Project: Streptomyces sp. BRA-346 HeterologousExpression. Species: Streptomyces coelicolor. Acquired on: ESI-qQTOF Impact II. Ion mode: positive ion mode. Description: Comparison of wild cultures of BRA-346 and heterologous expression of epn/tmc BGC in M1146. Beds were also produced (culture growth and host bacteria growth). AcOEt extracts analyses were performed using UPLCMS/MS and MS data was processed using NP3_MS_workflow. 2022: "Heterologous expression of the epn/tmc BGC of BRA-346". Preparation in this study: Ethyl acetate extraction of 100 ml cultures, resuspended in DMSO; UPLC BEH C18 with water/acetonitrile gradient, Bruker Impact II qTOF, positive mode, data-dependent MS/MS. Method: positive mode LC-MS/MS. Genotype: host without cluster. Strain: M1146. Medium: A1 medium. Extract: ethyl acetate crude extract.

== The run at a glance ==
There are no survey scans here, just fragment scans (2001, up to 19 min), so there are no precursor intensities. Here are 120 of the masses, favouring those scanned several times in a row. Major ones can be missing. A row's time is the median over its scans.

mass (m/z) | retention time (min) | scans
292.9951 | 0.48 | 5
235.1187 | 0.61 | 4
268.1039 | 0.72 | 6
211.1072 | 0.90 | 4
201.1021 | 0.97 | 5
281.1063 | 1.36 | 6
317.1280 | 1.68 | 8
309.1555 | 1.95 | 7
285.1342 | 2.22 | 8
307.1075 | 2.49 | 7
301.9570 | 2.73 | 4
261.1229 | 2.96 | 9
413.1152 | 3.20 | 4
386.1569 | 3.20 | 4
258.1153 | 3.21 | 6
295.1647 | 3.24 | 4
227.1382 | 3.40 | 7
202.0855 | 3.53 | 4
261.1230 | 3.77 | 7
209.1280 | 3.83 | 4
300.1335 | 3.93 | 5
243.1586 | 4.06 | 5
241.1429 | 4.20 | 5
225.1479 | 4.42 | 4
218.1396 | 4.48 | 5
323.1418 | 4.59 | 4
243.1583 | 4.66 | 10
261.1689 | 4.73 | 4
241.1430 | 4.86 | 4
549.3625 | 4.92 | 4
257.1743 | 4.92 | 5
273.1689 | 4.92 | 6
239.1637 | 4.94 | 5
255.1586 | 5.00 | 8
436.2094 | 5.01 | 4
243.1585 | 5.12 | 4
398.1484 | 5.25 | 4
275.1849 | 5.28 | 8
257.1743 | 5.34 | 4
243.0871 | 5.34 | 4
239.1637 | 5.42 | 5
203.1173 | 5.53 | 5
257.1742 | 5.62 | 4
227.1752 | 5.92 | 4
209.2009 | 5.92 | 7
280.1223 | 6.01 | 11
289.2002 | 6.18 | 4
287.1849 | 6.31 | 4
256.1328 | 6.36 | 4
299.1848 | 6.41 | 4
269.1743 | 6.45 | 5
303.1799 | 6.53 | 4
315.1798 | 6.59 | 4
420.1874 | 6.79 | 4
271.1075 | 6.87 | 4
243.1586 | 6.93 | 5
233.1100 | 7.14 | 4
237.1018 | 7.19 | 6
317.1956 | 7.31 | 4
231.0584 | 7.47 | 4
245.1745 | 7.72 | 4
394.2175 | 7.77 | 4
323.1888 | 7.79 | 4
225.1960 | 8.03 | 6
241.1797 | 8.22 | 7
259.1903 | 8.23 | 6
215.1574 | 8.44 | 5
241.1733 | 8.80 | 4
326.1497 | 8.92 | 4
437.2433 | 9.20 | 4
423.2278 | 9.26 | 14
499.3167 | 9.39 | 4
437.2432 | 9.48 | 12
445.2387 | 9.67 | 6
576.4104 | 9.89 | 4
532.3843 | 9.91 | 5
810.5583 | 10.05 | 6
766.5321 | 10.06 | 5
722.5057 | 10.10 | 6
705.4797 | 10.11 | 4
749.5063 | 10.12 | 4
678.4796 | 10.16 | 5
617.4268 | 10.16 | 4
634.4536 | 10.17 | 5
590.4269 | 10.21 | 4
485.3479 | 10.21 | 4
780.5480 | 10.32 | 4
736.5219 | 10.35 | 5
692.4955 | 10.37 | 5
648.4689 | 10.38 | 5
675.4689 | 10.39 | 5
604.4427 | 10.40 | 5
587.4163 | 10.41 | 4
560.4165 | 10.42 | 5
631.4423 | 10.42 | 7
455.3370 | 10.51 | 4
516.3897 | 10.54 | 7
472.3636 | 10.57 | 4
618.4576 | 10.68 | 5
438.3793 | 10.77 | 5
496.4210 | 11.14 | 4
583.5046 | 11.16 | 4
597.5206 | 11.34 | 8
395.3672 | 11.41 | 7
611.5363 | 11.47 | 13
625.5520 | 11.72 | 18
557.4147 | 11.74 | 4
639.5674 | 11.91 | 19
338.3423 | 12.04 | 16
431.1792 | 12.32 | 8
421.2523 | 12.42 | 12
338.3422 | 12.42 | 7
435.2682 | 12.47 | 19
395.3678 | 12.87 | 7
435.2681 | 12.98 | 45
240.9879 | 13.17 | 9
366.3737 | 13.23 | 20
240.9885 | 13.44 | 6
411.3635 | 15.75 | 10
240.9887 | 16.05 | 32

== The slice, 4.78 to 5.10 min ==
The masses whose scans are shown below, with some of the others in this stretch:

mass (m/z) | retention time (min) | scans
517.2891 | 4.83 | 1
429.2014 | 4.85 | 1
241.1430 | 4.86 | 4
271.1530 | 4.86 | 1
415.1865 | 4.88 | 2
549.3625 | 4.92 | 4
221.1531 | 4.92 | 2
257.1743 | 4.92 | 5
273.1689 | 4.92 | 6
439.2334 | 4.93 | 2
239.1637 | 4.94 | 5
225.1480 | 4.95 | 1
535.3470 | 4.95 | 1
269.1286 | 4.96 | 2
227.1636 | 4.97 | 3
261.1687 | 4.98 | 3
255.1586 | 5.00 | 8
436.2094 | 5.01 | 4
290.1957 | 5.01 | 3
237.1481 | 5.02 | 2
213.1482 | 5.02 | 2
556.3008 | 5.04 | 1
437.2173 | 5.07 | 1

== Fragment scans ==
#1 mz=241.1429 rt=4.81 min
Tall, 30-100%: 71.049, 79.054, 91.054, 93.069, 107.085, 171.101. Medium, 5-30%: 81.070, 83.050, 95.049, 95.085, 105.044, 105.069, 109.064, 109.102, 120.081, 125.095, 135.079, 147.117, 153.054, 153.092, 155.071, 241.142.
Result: Losses from the precursor: C5H8O4 to 109.102, C6H10O4 to 95.085. Small ions: 155.071 C8H11O3+, 153.054 C8H9O3+, 147.117 C11H15+, 120.081 C8H10N+, 109.102 C8H13+, 107.085 C8H11+, 105.044 C6H5N2+, 95.085 C7H11+, 95.049 C6H7O+, 93.069 C7H9+, 91.054 C7H7+, 83.050 C5H7O+, 81.070 C6H9+, 79.054 C6H7+, 71.049 C4H7O+.

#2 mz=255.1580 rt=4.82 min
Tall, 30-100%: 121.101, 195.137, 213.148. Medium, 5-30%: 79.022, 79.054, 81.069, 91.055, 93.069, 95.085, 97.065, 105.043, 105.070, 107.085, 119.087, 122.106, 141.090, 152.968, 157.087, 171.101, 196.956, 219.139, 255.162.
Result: Likely formula C14H22O4 ([M+H]+, ion C14H23O4+).
Assigned peaks:
  255.162 precursor
  213.148 C12H21O3+ (loss of C2H2O)
  195.137 C12H19O2+ (loss of C2H4O2)
  171.101 C9H15O3+ (loss of C5H8O)
  157.087 C8H13O3+ (loss of C6H10O)
  121.101 C9H13+ (loss of C5H10O4)
  107.085 C8H11+ (loss of C6H12O4)
  105.070 C8H9+ (loss of C6H14O4)
  97.065 C6H9O+ (loss of C8H14O3)
  95.085 C7H11+ (loss of C7H12O4)
  93.069 C7H9+ (loss of C7H14O4)
  91.055 C7H7+ (loss of C7H16O4)
  81.069 C6H9+ (loss of C8H14O4)
  79.054 C6H7+ (loss of C8H16O4)

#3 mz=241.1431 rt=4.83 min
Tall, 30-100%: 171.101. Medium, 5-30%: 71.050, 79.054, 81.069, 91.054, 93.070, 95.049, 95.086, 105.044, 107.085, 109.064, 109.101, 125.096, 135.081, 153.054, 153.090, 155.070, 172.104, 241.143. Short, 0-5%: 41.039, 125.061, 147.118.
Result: Ion formula C13H21O4+; adduct and structure open.
Assigned peaks:
  241.143 precursor
  171.101 C9H15O3+ (loss of C4H6O)
  155.070 C8H11O3+ (loss of C5H10O)
  153.054 C8H9O3+ (loss of C5H12O)
  135.081 C9H11O+ (loss of C4H10O3)
  125.096 C8H13O+ (loss of C5H8O3)
  109.101 C8H13+ (loss of C5H8O4)
  107.085 C8H11+ (loss of C5H10O4)
  95.086 C7H11+ (loss of C6H10O4)
  95.049 C6H7O+ (loss of C7H14O3)
  93.070 C7H9+ (loss of C6H12O4)
  91.054 C7H7+ (loss of C6H14O4)
  81.069 C6H9+ (loss of C7H12O4)
  79.054 C6H7+ (loss of C7H14O4)
  71.050 C4H7O+ (loss of C9H14O3)
  41.039 C3H5+

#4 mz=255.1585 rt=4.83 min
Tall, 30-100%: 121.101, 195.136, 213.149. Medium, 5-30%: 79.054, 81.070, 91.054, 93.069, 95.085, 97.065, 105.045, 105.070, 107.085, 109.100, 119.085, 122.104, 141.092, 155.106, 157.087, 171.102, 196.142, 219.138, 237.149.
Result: Likely formula C14H22O4 ([M+H]+, ion C14H23O4+).
Assigned peaks:
  237.149 C14H21O3+ (loss of H2O)
  219.138 C14H19O2+ (loss of 2 H2O)
  213.149 C12H21O3+ (loss of C2H2O)
  171.102 C9H15O3+ (loss of C5H8O)
  157.087 C8H13O3+ (loss of C6H10O)
  155.106 C9H15O2+ (loss of C5H8O2)
  141.092 C8H13O2+ (loss of C6H10O2)
  121.101 C9H13+ (loss of C5H10O4)
  119.085 C9H11+ (loss of C5H12O4)
  109.100 C8H13+ (loss of C6H10O4)
  107.085 C8H11+ (loss of C6H12O4)
  105.070 C8H9+ (loss of C6H14O4)
  97.065 C6H9O+ (loss of C8H14O3)
  95.085 C7H11+ (loss of C7H12O4)
  93.069 C7H9+ (loss of C7H14O4)
  91.054 C7H7+ (loss of C7H16O4)
  81.070 C6H9+ (loss of C8H14O4)
  79.054 C6H7+ (loss of C8H16O4)

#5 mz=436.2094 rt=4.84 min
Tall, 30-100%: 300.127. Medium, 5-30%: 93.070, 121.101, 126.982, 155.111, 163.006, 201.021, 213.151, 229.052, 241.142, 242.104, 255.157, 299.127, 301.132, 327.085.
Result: Small ions: 121.101 C9H13+, 93.070 C7H9+.

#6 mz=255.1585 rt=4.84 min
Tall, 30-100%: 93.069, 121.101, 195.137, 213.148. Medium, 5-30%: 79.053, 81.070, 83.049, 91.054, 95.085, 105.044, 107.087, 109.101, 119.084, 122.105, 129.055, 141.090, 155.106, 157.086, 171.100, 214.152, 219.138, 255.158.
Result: Likely formula C14H22O4 ([M+H]+, ion C14H23O4+).
Assigned peaks:
  255.158 precursor
  219.138 C14H19O2+ (loss of 2 H2O)
  213.148 C12H21O3+ (loss of C2H2O)
  195.137 C12H19O2+ (loss of C2H4O2)
  157.086 C8H13O3+ (loss of C6H10O)
  155.106 C9H15O2+ (loss of C5H8O2)
  129.055 C6H9O3+ (loss of C8H14O)
  121.101 C9H13+ (loss of C5H10O4)
  109.101 C8H13+ (loss of C6H10O4)
  107.087 C8H11+ (loss of C6H12O4)
  95.085 C7H11+ (loss of C7H12O4)
  93.069 C7H9+ (loss of C7H14O4)
  91.054 C7H7+ (loss of C7H16O4)
  83.049 C5H7O+ (loss of C9H16O3)
  81.070 C6H9+ (loss of C8H14O4)
  79.053 C6H7+ (loss of C8H16O4)

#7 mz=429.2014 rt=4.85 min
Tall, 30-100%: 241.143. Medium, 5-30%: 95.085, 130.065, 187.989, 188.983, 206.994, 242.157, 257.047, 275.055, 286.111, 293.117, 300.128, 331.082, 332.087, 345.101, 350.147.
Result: Small ions: 130.065 C9H8N+, 95.085 C7H11+.

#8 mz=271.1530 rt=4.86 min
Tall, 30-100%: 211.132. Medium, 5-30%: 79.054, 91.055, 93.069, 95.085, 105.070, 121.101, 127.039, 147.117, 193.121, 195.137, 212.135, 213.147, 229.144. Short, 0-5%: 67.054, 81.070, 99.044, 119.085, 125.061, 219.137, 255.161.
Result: Likely formula C14H22O5 ([M+H]+, ion C14H23O5+).
Assigned peaks:
  229.144 C12H21O4+ (loss of C2H2O)
  211.132 C12H19O3+ (loss of C2H4O2)
  195.137 C12H19O2+ (loss of C2H4O3)
  147.117 C11H15+ (loss of C3H8O5)
  127.039 C6H7O3+ (loss of C8H16O2)
  121.101 C9H13+ (loss of C5H10O5)
  105.070 C8H9+ (loss of C6H14O5)
  95.085 C7H11+ (loss of C7H12O5)
  93.069 C7H9+ (loss of C7H14O5)
  91.055 C7H7+ (loss of C7H16O5)
  81.070 C6H9+ (loss of C8H14O5)
  79.054 C6H7+ (loss of C8H16O5)
  67.054 C5H7+

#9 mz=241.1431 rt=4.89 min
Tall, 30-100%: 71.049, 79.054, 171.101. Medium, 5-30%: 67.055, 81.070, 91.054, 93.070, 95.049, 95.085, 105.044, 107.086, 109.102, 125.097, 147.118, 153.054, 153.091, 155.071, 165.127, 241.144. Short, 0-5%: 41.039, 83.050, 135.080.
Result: Likely formula C13H20O4 ([M+H]+, ion C13H21O4+).
Assigned peaks:
  241.144 precursor
  171.101 C9H15O3+ (loss of C4H6O)
  165.127 C11H17O+ (loss of C2H4O3)
  155.071 C8H11O3+ (loss of C5H10O)
  153.091 C9H13O2+ (loss of C4H8O2)
  153.054 C8H9O3+ (loss of C5H12O)
  147.118 C11H15+ (loss of C2H6O4)
  135.080 C9H11O+ (loss of C4H10O3)
  109.102 C8H13+ (loss of C5H8O4)
  107.086 C8H11+ (loss of C5H10O4)
  95.085 C7H11+ (loss of C6H10O4)
  95.049 C6H7O+ (loss of C7H14O3)
  93.070 C7H9+ (loss of C6H12O4)
  91.054 C7H7+ (loss of C6H14O4)
  83.050 C5H7O+ (loss of C8H14O3)
  81.070 C6H9+ (loss of C7H12O4)
  79.054 C6H7+ (loss of C7H14O4)
  71.049 C4H7O+ (loss of C9H14O3)
  67.055 C5H7+ (loss of C8H14O4)
  41.039 C3H5+

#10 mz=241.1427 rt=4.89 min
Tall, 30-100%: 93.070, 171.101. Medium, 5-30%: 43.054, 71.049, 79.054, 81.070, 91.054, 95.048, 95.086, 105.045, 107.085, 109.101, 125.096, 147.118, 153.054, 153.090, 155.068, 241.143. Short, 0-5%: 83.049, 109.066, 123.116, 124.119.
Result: Likely formula C13H20O4 ([M+H]+, ion C13H21O4+).
Assigned peaks:
  241.143 precursor
  171.101 C9H15O3+ (loss of C4H6O)
  153.090 C9H13O2+ (loss of C4H8O2)
  153.054 C8H9O3+ (loss of C5H12O)
  125.096 C8H13O+ (loss of C5H8O3)
  109.101 C8H13+ (loss of C5H8O4)
  107.085 C8H11+ (loss of C5H10O4)
  95.086 C7H11+ (loss of C6H10O4)
  95.048 C6H7O+ (loss of C7H14O3)
  93.070 C7H9+ (loss of C6H12O4)
  91.054 C7H7+ (loss of C6H14O4)
  83.049 C5H7O+ (loss of C8H14O3)
  81.070 C6H9+ (loss of C7H12O4)
  79.054 C6H7+ (loss of C7H14O4)
  71.049 C4H7O+ (loss of C9H14O3)
  43.054 C3H7+ (loss of C10H14O4)

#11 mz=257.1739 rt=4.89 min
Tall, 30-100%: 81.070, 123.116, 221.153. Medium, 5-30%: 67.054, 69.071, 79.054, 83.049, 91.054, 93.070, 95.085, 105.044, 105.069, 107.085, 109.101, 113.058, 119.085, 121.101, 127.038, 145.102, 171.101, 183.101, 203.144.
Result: Ion formula C14H25O4+; adduct and structure open.
Assigned peaks:
  221.153 C14H21O2+ (loss of 2 H2O)
  203.144 C14H19O+ (loss of 3 H2O)
  183.101 C10H15O3+ (loss of C4H10O)
  171.101 C9H15O3+ (loss of C5H10O)
  145.102 C11H13+
  127.038 C6H7O3+ (loss of C8H18O)
  123.116 C9H15+ (loss of C5H10O4)
  121.101 C9H13+ (loss of C5H12O4)
  119.085 C9H11+
  109.101 C8H13+ (loss of C6H12O4)
  107.085 C8H11+ (loss of C6H14O4)
  105.069 C8H9+
  95.085 C7H11+ (loss of C7H14O4)
  93.070 C7H9+ (loss of C7H16O4)
  91.054 C7H7+
  83.049 C5H7O+ (loss of C9H18O3)
  81.070 C6H9+ (loss of C8H16O4)
  79.054 C6H7+ (loss of C8H18O4)
  69.071 C5H9+ (loss of C9H16O4)
  67.054 C5H7+ (loss of C9H18O4)

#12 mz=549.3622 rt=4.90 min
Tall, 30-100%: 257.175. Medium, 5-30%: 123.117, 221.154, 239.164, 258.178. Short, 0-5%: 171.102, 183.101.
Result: Ion formula C28H53O10+; adduct and structure open.
Assigned peaks:
  257.175 C14H25O4+
  239.164 C14H23O3+
  221.154 C14H21O2+
  123.117 C9H15+

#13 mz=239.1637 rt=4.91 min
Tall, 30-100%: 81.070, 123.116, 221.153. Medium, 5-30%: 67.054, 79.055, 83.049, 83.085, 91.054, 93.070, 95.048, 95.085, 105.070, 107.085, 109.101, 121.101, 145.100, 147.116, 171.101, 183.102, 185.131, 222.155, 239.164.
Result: Ion formula C14H23O3+; adduct and structure open.
Assigned peaks:
  239.164 precursor
  221.153 C14H21O2+ (loss of H2O)
  183.102 C10H15O3+ (loss of C4H8)
  171.101 C9H15O3+ (loss of C5H8)
  147.116 C11H15+ (loss of C3H8O3)
  145.100 C11H13+
  123.116 C9H15+ (loss of C5H8O3)
  121.101 C9H13+ (loss of C5H10O3)
  109.101 C8H13+ (loss of C6H10O3)
  107.085 C8H11+ (loss of C6H12O3)
  105.070 C8H9+ (loss of C6H14O3)
  95.085 C7H11+ (loss of C7H12O3)
  93.070 C7H9+ (loss of C7H14O3)
  91.054 C7H7+ (loss of C7H16O3)
  83.085 C6H11+ (loss of C8H12O3)
  83.049 C5H7O+ (loss of C9H16O2)
  81.070 C6H9+ (loss of C8H14O3)
  79.055 C6H7+ (loss of C8H16O3)
  67.054 C5H7+ (loss of C9H16O3)

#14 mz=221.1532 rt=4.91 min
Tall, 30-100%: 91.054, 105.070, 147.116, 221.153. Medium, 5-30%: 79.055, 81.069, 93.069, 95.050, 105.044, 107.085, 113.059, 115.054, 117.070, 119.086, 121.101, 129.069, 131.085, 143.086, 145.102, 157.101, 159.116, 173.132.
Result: Ion formula C14H21O2+; adduct and structure open.
Assigned peaks:
  221.153 precursor
  173.132 C13H17+ (loss of CH4O2)
  159.116 C12H15+ (loss of C2H6O2)
  157.101 C12H13+
  147.116 C11H15+ (loss of C3H6O2)
  145.102 C11H13+ (loss of C3H8O2)
  143.086 C11H11+
  131.085 C10H11+ (loss of C4H10O2)
  121.101 C9H13+ (loss of C5H8O2)
  119.086 C9H11+ (loss of C5H10O2)
  117.070 C9H9+ (loss of C5H12O2)
  115.054 C9H7+
  113.059 C6H9O2+ (loss of C8H12)
  107.085 C8H11+ (loss of C6H10O2)
  105.070 C8H9+ (loss of C6H12O2)
  95.050 C6H7O+ (loss of C8H14O)
  93.069 C7H9+ (loss of C7H12O2)
  91.054 C7H7+ (loss of C7H14O2)
  81.069 C6H9+ (loss of C8H12O2)
  79.055 C6H7+ (loss of C8H14O2)

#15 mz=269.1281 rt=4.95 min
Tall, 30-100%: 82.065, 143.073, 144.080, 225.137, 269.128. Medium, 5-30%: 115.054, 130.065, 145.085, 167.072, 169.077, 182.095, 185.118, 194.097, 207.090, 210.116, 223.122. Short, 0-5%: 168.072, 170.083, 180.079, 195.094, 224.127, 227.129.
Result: Likely formula C16H16N2O2 ([M+H]+, ion C16H17N2O2+).
Assigned peaks:
  269.128 precursor
  210.116 C14H14N2+•
  194.097 C14H12N+ (loss of C2H5NO2)
  169.077 C11H9N2+ (loss of C5H8O2)
  144.080 C10H10N+ (loss of C6H7NO2)
  143.073 C10H9N+•
  130.065 C9H8N+ (loss of C7H9NO2)
  115.054 C9H7+ (loss of C7H10N2O2)
  82.065 C5H8N+ (loss of C11H9NO2)

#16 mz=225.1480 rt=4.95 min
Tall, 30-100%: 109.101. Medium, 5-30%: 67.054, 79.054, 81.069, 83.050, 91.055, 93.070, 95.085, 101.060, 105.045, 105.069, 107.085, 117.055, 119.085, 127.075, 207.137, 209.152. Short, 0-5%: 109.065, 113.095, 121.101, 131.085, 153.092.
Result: Level 3: related to the [M+H-H2O]+ ion of 3-hydroxy-4-decenoic acid, CCCCCC=CC(O)CC(=O)O, with +C3H4O (+56.0262 Da). That gives C13H21O3+. The link is tentative.
Assigned peaks:
  207.137 C13H19O2+ (loss of H2O)
  153.092 C9H13O2+ (loss of C4H8O)
  131.085 C10H11+
  127.075 C7H11O2+ (loss of C6H10O)
  109.101 C8H13+ (loss of C5H8O3)
  109.065 C7H9O+ (loss of C6H12O2)
  107.085 C8H11+ (loss of C5H10O3)
  105.069 C8H9+ (loss of C5H12O3)
  101.060 C5H9O2+ (loss of C8H12O)
  95.085 C7H11+ (loss of C6H10O3)
  93.070 C7H9+ (loss of C6H12O3)
  91.055 C7H7+ (loss of C6H14O3)
  83.050 C5H7O+ (loss of C8H14O2)
  81.069 C6H9+ (loss of C7H12O3)
  79.054 C6H7+ (loss of C7H14O3)
  67.054 C5H7+ (loss of C8H14O3)

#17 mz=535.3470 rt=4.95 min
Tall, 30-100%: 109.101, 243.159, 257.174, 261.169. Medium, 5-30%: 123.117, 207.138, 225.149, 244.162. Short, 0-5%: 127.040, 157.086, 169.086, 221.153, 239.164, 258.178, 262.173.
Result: Small ions: 123.117 C9H15+, 109.101 C8H13+.

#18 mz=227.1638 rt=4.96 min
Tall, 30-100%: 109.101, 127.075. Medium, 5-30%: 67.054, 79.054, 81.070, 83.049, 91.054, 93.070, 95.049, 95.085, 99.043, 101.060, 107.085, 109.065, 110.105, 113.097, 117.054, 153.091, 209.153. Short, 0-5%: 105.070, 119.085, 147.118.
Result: Likely formula C13H22O3 ([M+H]+, ion C13H23O3+).
Assigned peaks:
  209.153 C13H21O2+ (loss of H2O)
  153.091 C9H13O2+ (loss of C4H10O)
  147.118 C11H15+
  127.075 C7H11O2+ (loss of C6H12O)
  119.085 C9H11+
  117.054 C5H9O3+ (loss of C8H14)
  113.097 C7H13O+ (loss of C6H10O2)
  109.101 C8H13+ (loss of C5H10O3)
  109.065 C7H9O+ (loss of C6H14O2)
  107.085 C8H11+ (loss of C5H12O3)
  105.070 C8H9+
  101.060 C5H9O2+ (loss of C8H14O)
  95.085 C7H11+ (loss of C6H12O3)
  95.049 C6H7O+ (loss of C7H16O2)
  93.070 C7H9+ (loss of C6H14O3)
  91.054 C7H7+
  83.049 C5H7O+ (loss of C8H16O2)
  81.070 C6H9+ (loss of C7H14O3)
  79.054 C6H7+ (loss of C7H16O3)
  67.054 C5H7+ (loss of C8H16O3)

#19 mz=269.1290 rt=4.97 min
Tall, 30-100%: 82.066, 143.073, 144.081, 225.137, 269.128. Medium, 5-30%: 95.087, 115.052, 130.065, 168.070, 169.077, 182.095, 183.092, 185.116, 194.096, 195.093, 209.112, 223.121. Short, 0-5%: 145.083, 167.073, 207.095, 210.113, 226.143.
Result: Likely formula C16H16N2O2 ([M+H]+, ion C16H17N2O2+).
Assigned peaks:
  269.128 precursor
  194.096 C14H12N+ (loss of C2H5NO2)
  183.092 C12H11N2+ (loss of C4H6O2)
  169.077 C11H9N2+ (loss of C5H8O2)
  144.081 C10H10N+ (loss of C6H7NO2)
  143.073 C10H9N+•
  130.065 C9H8N+ (loss of C7H9NO2)
  82.066 C5H8N+ (loss of C11H9NO2)

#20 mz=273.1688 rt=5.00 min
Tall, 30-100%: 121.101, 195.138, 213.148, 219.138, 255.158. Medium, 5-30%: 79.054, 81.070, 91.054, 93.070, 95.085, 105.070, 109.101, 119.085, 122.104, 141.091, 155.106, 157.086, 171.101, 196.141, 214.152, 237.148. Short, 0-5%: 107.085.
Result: Likely formula C14H24O5 ([M+H]+, ion C14H25O5+).
Assigned peaks:
  255.158 C14H23O4+ (loss of H2O)
  237.148 C14H21O3+ (loss of 2 H2O)
  219.138 C14H19O2+ (loss of 3 H2O)
  213.148 C12H21O3+ (loss of C2H4O2)
  195.138 C12H19O2+ (loss of C2H6O3)
  171.101 C9H15O3+ (loss of C5H10O2)
  157.086 C8H13O3+ (loss of C6H12O2)
  155.106 C9H15O2+ (loss of C5H10O3)
  141.091 C8H13O2+ (loss of C6H12O3)
  121.101 C9H13+ (loss of C5H12O5)
  119.085 C9H11+
  109.101 C8H13+ (loss of C6H12O5)
  107.085 C8H11+ (loss of C6H14O5)
  105.070 C8H9+
  95.085 C7H11+ (loss of C7H14O5)
  93.070 C7H9+ (loss of C7H16O5)
  91.054 C7H7+
  81.070 C6H9+ (loss of C8H16O5)
  79.054 C6H7+ (loss of C8H18O5)

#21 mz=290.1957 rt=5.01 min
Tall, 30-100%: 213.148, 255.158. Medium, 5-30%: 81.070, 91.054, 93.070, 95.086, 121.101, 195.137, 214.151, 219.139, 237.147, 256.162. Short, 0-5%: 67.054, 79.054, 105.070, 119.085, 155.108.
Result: Likely formula C14H24O5 ([M+NH4]+, ion C14H28NO5+).
Assigned peaks:
  255.158 C14H23O4+ (loss of H2O + NH3)
  219.139 C14H19O2+
  213.148 C12H21O3+ (loss of C2H7NO2)
  195.137 C12H19O2+
  121.101 C9H13+
  119.085 C9H11+
  95.086 C7H11+ (loss of C7H17NO5)
  93.070 C7H9+
  91.054 C7H7+
  81.070 C6H9+
  79.054 C6H7+

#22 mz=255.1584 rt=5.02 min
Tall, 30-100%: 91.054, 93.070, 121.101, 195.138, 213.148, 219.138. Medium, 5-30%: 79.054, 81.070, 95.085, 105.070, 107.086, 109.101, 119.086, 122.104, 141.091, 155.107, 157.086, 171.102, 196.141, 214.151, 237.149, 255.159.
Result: Elutes with scan 20, and the two masses fit one molecule, C14H24O5, as [M+H]+ there and [M+H-H2O]+ here. That would make the ion C14H23O4+.
Assigned peaks:
  255.159 precursor
  237.149 C14H21O3+ (loss of H2O)
  219.138 C14H19O2+ (loss of 2 H2O)
  213.148 C12H21O3+ (loss of C2H2O)
  195.138 C12H19O2+ (loss of C2H4O2)
  171.102 C9H15O3+ (loss of C5H8O)
  157.086 C8H13O3+ (loss of C6H10O)
  155.107 C9H15O2+ (loss of C5H8O2)
  141.091 C8H13O2+ (loss of C6H10O2)
  121.101 C9H13+ (loss of C5H10O4)
  119.086 C9H11+ (loss of C5H12O4)
  109.101 C8H13+ (loss of C6H10O4)
  107.086 C8H11+ (loss of C6H12O4)
  105.070 C8H9+ (loss of C6H14O4)
  95.085 C7H11+ (loss of C7H12O4)
  93.070 C7H9+ (loss of C7H14O4)
  91.054 C7H7+ (loss of C7H16O4)
  81.070 C6H9+ (loss of C8H14O4)
  79.054 C6H7+ (loss of C8H16O4)

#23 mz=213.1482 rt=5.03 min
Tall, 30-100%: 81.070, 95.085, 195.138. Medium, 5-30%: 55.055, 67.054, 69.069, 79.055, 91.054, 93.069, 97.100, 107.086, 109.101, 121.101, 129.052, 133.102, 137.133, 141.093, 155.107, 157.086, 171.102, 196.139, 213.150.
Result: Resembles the [M+H-2H2O]+ spectrum of 12-Hydroxy lauric acid (O=C(O)CCCCCCCCCCCO, m/z 181.1587); the precursor differs by +O2. Ion formula C12H21O3+. The formula is firmer than the structure.
Assigned peaks:
  213.150 precursor
  195.138 C12H19O2+ (loss of H2O)
  171.102 C9H15O3+ (loss of C3H6)
  157.086 C8H13O3+ (loss of C4H8)
  155.107 C9H15O2+ (loss of C3H6O)
  137.133 C10H17+ (loss of C2H4O3)
  121.101 C9H13+ (loss of C3H8O3)
  109.101 C8H13+ (loss of C4H8O3)
  107.086 C8H11+ (loss of C4H10O3)
  95.085 C7H11+ (loss of C5H10O3)
  91.054 C7H7+
  81.070 C6H9+ (loss of C6H12O3)
  79.055 C6H7+ (loss of C6H14O3)
  69.069 C5H9+ (loss of C7H12O3)
  67.054 C5H7+ (loss of C7H14O3)
  55.055 C4H7+ (loss of C8H14O3)

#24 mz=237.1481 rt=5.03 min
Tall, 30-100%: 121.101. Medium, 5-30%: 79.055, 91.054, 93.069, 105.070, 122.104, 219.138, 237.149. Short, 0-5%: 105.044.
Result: This mass peaks at the same time as that of scan 2, and the two masses fit one molecule, C14H22O4, as [M+H]+ there and [M+H-H2O]+ here. That would make the ion C14H21O3+.
Assigned peaks:
  237.149 precursor
  219.138 C14H19O2+ (loss of H2O)
  121.101 C9H13+ (loss of C5H8O3)
  105.070 C8H9+ (loss of C6H12O3)
  93.069 C7H9+ (loss of C7H12O3)
  91.054 C7H7+ (loss of C7H14O3)
  79.055 C6H7+ (loss of C8H14O3)

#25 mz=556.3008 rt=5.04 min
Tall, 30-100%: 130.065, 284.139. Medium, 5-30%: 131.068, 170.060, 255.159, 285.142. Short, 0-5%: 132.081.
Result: Best ion formula, uncertain: C30H42N3O7+.
Assigned peaks:
  284.139 C16H18N3O2+
  255.159 C14H23O4+
  170.060 C11H8NO+
  130.065 C9H8N+

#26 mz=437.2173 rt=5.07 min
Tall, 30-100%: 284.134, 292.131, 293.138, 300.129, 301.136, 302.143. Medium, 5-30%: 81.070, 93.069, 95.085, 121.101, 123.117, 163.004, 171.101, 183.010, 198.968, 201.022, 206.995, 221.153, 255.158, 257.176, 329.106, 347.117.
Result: Small ions: 123.117 C9H15+, 121.101 C9H13+, 95.085 C7H11+, 81.070 C6H9+.

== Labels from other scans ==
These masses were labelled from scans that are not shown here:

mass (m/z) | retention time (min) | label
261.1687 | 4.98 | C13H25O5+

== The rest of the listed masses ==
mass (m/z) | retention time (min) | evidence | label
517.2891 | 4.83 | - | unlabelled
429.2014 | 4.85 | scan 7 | unlabelled
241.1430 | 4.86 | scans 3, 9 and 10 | probably C13H20O4 [M+H]+
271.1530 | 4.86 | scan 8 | probably C14H22O5 [M+H]+
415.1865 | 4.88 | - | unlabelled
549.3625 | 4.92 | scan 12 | C28H53O10+
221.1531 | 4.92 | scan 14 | C14H21O2+
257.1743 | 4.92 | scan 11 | C14H25O4+
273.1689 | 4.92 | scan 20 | probably C14H24O5 [M+H]+
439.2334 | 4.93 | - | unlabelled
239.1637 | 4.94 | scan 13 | C14H23O3+
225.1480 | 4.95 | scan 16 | C13H21O3+
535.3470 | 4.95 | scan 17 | unlabelled
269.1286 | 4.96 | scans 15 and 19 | probably C16H16N2O2 [M+H]+
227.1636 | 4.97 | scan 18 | probably C13H22O3 [M+H]+
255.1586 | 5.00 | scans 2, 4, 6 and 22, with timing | probably [M+H-H2O]+ of the molecule that gives 273.1689 (C14H24O5)
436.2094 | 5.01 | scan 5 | unlabelled
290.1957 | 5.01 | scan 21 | probably C14H24O5 [M+NH4]+
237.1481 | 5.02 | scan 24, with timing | probably [M+H-2H2O]+ of the molecule that gives 290.1957 (C14H24O5)
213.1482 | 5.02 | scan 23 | C12H21O3+
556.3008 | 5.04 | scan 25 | tentatively C30H42N3O7+
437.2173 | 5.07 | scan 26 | unlabelled

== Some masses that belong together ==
- At 4.92 min, 2 masses probably come from one molecule, C14H24O5: 273.1689 [M+H]+ and 255.1586 [M+H-H2O]+.
- At 5.01 min, 2 masses probably come from one molecule, C14H24O5: 290.1957 [M+NH4]+ and 237.1481 [M+H-2H2O]+.